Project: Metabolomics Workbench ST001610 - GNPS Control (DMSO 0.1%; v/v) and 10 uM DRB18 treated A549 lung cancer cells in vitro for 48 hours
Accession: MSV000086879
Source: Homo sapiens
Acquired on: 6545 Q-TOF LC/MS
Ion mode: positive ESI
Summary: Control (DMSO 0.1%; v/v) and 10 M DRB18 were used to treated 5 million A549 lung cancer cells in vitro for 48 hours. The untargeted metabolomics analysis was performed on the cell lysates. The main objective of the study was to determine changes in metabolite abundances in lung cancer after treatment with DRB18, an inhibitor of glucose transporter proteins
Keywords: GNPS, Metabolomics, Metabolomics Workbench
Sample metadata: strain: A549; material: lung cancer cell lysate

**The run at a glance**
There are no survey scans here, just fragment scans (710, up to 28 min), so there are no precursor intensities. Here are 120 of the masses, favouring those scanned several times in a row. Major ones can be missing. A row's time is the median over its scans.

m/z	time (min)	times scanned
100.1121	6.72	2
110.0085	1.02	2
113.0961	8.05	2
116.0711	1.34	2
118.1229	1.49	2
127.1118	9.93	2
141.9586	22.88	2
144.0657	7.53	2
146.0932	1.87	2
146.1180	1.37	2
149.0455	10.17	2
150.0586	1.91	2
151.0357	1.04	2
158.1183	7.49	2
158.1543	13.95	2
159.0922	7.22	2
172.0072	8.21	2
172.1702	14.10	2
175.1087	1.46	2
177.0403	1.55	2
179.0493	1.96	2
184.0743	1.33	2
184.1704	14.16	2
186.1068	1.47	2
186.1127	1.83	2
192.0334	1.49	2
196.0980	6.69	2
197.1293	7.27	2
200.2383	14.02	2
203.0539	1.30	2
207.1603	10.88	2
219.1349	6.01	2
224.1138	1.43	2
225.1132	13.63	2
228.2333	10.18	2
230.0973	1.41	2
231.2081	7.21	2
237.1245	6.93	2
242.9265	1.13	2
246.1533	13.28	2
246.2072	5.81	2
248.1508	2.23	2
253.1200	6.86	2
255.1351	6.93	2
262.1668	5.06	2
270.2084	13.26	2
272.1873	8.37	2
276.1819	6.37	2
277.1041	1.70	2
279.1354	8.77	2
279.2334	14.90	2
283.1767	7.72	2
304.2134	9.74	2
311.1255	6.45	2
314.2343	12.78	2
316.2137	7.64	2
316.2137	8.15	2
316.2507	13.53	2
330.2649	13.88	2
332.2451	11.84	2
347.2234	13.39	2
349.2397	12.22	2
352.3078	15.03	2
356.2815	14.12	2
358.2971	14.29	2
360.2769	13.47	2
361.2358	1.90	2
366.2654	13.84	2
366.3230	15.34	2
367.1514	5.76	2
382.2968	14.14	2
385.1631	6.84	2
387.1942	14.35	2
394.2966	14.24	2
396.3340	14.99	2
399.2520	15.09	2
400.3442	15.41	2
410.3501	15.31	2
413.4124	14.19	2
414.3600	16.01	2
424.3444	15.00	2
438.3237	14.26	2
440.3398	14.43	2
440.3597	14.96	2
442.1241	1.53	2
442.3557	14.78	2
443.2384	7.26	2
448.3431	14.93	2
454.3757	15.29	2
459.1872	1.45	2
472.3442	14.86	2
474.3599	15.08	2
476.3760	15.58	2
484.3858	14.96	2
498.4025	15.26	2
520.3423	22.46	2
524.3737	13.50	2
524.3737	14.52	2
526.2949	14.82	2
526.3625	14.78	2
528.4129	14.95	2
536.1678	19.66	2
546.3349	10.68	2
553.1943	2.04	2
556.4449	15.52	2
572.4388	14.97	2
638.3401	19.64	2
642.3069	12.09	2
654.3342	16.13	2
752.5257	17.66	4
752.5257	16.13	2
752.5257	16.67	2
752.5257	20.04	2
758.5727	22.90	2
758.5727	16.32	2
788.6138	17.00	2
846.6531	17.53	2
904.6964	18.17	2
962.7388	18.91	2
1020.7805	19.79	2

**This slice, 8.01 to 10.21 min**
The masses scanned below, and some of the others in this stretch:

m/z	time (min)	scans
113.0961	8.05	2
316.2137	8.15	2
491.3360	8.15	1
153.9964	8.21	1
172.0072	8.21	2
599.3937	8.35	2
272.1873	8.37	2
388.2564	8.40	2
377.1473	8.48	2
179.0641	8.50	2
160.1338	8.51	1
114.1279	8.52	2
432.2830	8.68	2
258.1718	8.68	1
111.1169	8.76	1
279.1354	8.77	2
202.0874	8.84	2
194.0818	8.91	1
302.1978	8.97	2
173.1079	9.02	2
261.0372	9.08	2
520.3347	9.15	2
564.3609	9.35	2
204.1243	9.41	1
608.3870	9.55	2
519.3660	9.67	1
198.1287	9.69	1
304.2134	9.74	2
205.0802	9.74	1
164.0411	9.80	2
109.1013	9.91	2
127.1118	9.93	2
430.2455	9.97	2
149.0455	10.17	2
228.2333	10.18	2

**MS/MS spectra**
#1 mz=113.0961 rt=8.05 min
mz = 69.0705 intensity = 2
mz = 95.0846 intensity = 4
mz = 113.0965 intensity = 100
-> C7H13O+; most likely C7H12O as [M+H]+. No structure assigned. A better scan would help confirm this.
Peak formulas, by exact mass:
  113.0965: precursor
  95.0846: C7H11+
  69.0705: C5H9+
Structure candidates for C7H12O [M+H]+, most likely first:
  2-methylcyclohexanone, CC1CCCCC1=O 23%
  none of these 77%

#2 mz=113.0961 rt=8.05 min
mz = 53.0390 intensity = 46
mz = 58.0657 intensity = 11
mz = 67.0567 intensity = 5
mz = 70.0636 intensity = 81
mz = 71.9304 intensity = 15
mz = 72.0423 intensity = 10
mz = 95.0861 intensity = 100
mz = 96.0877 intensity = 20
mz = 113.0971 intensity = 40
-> Losses from the precursor: H2O to 95.0861. Fragments with one fitting formula: 95.0861 C7H11+, 58.0657 C3H8N+, 53.0390 C4H5+.

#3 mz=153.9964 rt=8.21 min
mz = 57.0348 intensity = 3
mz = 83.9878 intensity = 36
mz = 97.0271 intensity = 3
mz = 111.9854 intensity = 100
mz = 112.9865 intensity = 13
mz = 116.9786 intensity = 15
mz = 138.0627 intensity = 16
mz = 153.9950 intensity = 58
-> Reads as inorganic or metal-containing ion.

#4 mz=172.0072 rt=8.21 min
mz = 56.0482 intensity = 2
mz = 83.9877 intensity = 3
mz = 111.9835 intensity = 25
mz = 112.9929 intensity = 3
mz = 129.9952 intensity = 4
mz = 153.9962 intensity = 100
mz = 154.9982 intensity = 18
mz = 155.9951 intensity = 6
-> Ion formula probably C6H6NO3S+. This ion alone may not settle the call.
Peak formulas, by exact mass:
  153.9962: C6H4NO2S+
  129.9952: C4H4NO2S+

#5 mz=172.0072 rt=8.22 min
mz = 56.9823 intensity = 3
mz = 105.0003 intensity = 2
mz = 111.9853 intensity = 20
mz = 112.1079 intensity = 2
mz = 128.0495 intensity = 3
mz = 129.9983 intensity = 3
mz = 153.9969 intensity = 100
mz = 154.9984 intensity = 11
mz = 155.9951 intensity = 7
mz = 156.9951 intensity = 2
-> C6H6NO3S+; most likely C6H5NO3S as [M+H]+. No structure assigned. Class: Azoles.
Peak formulas, by exact mass:
  153.9969: C6H4NO2S+
  111.9853: C4H2NOS+
Structure candidates for C6H5NO3S [M+H]+, most likely first:
  2-acetyl-1,3-thiazole-4-carboxylic acid, CC(=O)c1nc(C(=O)O)cs1 43%
  none of these 57%

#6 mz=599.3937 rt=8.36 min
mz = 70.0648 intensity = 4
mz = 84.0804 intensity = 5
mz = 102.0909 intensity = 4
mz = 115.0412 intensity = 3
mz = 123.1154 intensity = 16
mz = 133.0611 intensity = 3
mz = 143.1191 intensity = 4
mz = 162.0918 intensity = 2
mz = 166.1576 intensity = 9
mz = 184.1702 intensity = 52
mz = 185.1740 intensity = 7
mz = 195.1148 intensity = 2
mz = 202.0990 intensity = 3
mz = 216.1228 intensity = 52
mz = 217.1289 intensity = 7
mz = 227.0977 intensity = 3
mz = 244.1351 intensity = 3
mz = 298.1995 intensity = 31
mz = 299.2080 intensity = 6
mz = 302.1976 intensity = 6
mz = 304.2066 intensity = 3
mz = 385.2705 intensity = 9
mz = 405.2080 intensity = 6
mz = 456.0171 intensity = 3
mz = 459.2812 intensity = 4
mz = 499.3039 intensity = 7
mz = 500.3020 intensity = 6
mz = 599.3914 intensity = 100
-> Ion formula probably C31H55N2O9+.
Peak formulas, by exact mass:
  599.3914: precursor
  500.3020: C29H42NO6+
  385.2705: C20H37N2O5+
  304.2066: C22H26N+
  302.1976: C15H28NO5+
  298.1995: C16H28NO4+
  216.1228: C10H18NO4+
  184.1702: C11H22NO+
  162.0918: C10H12NO+
  133.0611: C4H9N2O3+
  102.0909: C5H12NO+
  84.0804: C5H10N+
  70.0648: C4H8N+

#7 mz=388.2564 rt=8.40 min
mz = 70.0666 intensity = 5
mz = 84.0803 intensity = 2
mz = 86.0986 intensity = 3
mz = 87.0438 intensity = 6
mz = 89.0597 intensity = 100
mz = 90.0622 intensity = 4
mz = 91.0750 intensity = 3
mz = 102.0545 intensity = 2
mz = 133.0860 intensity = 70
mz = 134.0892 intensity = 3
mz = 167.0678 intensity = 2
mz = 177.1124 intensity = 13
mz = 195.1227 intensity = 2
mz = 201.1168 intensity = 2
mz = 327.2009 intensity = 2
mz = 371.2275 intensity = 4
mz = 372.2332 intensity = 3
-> Likely Octaethylene glycol, OCCOCCOCCOCCOCCOCCOCCOCCO (C16H34O9, [M+NH4]+). Class: Organooxygen compounds.
Peak formulas, by exact mass:
  371.2275: C16H35O9+
  177.1124: C8H17O4+
  133.0860: C6H13O3+
  89.0597: C4H9O2+
  87.0438: C4H7O2+
Structure candidates for C16H34O9 [M+NH4]+, most likely first:
  Octaethylene glycol, OCCOCCOCCOCCOCCOCCOCCOCCO 89%
  none of these 11%

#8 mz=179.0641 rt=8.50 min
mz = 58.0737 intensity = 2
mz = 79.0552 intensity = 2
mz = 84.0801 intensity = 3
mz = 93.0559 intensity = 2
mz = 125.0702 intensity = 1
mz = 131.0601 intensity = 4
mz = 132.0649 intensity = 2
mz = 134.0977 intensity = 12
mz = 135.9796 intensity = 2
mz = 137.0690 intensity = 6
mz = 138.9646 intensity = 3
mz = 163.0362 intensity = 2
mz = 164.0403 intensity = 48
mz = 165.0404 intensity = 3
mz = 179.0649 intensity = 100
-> Ion formula probably C9H11N2S+.
Peak formulas, by exact mass:
  179.0649: precursor
  164.0403: C8H8N2S+•
  131.0601: C8H7N2+

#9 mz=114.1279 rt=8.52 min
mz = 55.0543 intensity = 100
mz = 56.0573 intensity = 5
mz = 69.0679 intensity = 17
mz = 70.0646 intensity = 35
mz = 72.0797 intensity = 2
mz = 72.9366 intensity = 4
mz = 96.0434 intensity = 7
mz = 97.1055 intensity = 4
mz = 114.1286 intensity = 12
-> C7H16N+; most likely C7H15N as [M+H]+. No structure assigned.
Peak formulas, by exact mass:
  114.1286: precursor
  70.0646: C4H8N+
  55.0543: C4H7+

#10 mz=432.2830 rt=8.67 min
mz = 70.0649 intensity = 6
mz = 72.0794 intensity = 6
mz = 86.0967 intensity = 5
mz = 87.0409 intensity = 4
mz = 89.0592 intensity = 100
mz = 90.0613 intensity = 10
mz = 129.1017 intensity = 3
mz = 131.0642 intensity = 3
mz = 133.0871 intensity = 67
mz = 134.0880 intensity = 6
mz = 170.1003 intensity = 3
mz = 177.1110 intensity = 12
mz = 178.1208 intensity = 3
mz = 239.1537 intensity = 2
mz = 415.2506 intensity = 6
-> Likely Nonaethylene glycol, OCCOCCOCCOCCOCCOCCOCCOCCOCCO (C18H38O10, [M+NH4]+). Class: Organooxygen compounds.
Peak formulas, by exact mass:
  177.1110: C8H17O4+
  133.0871: C6H13O3+
  89.0592: C4H9O2+
Structure candidates for C18H38O10 [M+NH4]+, most likely first:
  Nonaethylene glycol, OCCOCCOCCOCCOCCOCCOCCOCCOCCO 85%
  none of these 15%

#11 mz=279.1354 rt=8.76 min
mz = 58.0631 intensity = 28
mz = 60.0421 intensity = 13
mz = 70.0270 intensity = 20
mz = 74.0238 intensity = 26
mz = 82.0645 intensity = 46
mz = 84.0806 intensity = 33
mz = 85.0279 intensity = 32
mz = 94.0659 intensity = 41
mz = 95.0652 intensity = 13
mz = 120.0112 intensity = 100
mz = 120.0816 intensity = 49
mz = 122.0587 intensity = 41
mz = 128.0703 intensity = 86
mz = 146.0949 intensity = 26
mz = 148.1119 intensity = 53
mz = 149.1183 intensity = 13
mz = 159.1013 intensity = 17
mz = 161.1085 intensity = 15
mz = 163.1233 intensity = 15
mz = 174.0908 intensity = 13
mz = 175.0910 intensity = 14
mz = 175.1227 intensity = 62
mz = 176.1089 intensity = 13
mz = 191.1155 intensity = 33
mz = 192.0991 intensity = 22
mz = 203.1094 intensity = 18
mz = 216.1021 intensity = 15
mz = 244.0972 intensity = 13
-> Losses from the precursor: H2O + NH3 to 244.0972. Fragments with one fitting formula: 148.1119 C10H14N+, 120.0816 C8H10N+, 94.0659 C6H8N+, 85.0279 C4H5O2+, 84.0806 C5H10N+, 82.0645 C5H8N+, 74.0238 C2H4NO2+. Possible markers: 120.0816 (phenylalanine immonium), 84.0806 (lysine or pipecolate immonium).

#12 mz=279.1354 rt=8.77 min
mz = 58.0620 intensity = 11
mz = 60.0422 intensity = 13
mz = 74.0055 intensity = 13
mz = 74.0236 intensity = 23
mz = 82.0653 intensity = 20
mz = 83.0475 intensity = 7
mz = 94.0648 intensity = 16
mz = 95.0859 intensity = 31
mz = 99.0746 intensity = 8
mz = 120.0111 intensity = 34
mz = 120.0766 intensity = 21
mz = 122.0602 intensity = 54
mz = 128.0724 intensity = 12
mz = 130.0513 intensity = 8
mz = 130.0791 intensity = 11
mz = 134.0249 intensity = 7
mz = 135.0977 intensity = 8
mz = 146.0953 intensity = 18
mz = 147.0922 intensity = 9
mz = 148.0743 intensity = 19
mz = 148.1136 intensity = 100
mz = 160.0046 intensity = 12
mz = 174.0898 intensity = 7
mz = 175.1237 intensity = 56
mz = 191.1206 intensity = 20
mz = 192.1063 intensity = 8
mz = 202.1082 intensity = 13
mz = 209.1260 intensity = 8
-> Fragments with one fitting formula: 95.0859 C7H11+, 94.0648 C6H8N+, 82.0653 C5H8N+, 74.0236 C2H4NO2+.

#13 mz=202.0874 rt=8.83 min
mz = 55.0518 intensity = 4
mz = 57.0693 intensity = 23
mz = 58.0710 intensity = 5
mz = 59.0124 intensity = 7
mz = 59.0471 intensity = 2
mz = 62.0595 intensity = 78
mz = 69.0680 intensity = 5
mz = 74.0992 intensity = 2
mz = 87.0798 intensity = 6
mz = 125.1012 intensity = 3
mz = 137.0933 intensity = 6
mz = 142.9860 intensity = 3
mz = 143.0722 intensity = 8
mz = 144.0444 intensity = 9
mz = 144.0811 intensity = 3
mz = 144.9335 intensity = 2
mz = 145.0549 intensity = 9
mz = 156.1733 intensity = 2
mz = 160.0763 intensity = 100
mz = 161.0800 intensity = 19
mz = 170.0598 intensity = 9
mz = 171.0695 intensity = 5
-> Ion formula probably C12H12NO2+.

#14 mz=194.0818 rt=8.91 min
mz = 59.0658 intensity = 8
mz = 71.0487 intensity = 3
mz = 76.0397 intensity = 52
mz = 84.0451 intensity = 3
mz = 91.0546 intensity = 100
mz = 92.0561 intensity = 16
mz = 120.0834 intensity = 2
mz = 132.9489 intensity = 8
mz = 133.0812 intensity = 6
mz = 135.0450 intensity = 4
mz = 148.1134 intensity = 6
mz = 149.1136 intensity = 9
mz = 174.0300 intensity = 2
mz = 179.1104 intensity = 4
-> Likely Phenylacetylglycine, O=C(O)CNC(=O)Cc1ccccc1 (C10H11NO3, [M+H]+). Class: Carboxylic acids and derivatives.
Peak formulas, by exact mass:
  91.0546: C7H7+ benzyl/tropylium
  76.0397: C2H6NO2+
Structure candidates for C10H11NO3 [M+H]+, most likely first:
  Phenylacetylglycine, O=C(O)CNC(=O)Cc1ccccc1 90%
  none of these 10%

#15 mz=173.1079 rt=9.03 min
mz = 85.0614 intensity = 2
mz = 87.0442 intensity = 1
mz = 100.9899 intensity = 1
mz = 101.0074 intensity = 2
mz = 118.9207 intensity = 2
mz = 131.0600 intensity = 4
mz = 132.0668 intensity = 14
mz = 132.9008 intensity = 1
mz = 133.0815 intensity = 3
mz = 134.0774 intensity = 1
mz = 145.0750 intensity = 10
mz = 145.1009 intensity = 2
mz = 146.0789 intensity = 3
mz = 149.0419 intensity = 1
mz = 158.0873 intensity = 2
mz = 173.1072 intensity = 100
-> Composition C11H13N2+; not identified further.

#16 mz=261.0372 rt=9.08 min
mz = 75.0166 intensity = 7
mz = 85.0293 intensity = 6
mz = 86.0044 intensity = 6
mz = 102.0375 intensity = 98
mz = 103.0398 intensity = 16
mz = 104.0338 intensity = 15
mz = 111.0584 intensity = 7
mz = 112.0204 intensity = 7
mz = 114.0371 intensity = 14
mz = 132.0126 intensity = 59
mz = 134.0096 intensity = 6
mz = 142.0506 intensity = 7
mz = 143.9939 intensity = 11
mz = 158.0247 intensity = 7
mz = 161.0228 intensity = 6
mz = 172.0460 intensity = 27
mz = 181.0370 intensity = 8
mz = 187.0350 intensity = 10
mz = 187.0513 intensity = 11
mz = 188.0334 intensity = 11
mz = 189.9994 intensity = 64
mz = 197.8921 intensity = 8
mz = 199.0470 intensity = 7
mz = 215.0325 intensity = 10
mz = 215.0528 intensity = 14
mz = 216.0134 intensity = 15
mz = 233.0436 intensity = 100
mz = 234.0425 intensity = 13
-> Ion formula probably C9H13N2O3S2+.

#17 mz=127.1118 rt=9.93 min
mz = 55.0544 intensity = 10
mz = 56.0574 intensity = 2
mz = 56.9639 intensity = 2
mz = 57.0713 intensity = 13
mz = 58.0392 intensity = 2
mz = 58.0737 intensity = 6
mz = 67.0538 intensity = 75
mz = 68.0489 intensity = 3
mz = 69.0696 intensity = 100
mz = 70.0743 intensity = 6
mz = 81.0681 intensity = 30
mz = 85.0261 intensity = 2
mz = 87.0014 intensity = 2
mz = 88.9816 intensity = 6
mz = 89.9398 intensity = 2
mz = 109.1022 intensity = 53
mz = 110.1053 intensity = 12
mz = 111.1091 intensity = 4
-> Ion formula probably C8H15O+. This ion alone may not settle the call.
Peak formulas, by exact mass:
  109.1022: C8H13+
  69.0696: C5H9+
  67.0538: C5H7+
  55.0544: C4H7+

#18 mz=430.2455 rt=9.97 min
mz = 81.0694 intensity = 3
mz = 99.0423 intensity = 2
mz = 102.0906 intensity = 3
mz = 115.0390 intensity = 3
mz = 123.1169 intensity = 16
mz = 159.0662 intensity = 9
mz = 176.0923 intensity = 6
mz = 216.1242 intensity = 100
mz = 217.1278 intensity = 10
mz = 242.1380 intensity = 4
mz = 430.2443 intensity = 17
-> Likely COC(=O)CCC(=O)OCCN1C(C)(C)CC(OC(=O)CCC(=O)OC)CC1(C)C (C21H35NO8, [M+H]+). Class: Carboxylic acids and derivatives.
Peak formulas, by exact mass:
  430.2443: precursor
  216.1242: C10H18NO4+
  176.0923: C7H14NO4+
  159.0662: C7H11O4+
  123.1169: C9H15+
Structure candidates for C21H35NO8 [M+H]+, most likely first:
  COC(=O)CCC(=O)OCCN1C(C)(C)CC(OC(=O)CCC(=O)OC)CC1(C)C 78%
  none of these 22%

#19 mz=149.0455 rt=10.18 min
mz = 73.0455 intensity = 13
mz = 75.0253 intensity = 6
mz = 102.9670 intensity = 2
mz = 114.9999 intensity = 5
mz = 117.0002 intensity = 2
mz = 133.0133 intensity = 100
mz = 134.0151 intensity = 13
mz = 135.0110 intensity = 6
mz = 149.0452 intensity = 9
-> Formula candidates: C6H13S2+ 0.44.

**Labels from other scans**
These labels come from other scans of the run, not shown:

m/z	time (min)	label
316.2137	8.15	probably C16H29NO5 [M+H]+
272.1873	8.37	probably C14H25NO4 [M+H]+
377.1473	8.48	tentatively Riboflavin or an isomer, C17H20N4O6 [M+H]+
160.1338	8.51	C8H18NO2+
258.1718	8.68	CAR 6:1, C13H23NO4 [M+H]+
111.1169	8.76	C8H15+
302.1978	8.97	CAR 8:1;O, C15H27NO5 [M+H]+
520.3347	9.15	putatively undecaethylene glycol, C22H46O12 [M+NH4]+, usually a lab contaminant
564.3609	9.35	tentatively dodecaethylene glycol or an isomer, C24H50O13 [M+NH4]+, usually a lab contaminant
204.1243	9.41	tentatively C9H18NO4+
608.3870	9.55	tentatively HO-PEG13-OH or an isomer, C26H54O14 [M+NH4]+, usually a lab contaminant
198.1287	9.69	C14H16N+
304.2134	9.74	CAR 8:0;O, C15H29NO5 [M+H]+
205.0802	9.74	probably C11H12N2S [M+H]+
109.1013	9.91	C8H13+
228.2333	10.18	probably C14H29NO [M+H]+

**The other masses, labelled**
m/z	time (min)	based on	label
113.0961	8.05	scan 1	probably C7H12O [M+H]+
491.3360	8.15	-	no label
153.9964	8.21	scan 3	probably an inorganic or metal-containing ion
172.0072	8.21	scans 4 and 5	probably C6H5NO3S [M+H]+
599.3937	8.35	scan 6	tentatively C31H55N2O9+
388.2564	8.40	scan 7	likely Octaethylene glycol, C16H34O9 [M+NH4]+, usually a lab contaminant
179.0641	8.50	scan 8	tentatively C9H11N2S+
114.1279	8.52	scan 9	probably C7H15N [M+H]+
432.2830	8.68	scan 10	likely Nonaethylene glycol, C18H38O10 [M+NH4]+, usually a lab contaminant
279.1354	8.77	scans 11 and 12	no label
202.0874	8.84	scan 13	tentatively C12H12NO2+
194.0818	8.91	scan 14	likely Phenylacetylglycine, C10H11NO3 [M+H]+
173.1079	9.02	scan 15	probably C11H13N2+
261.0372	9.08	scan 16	tentatively C9H13N2O3S2+
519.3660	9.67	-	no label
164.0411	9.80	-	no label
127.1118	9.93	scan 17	tentatively C8H15O+
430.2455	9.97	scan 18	likely COC(=O)CCC(=O)OCCN1C(C)(C)CC(OC(=O)CCC(=O)OC)CC1(C)C, C21H35NO8 [M+H]+, usually a lab contaminant
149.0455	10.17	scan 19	no label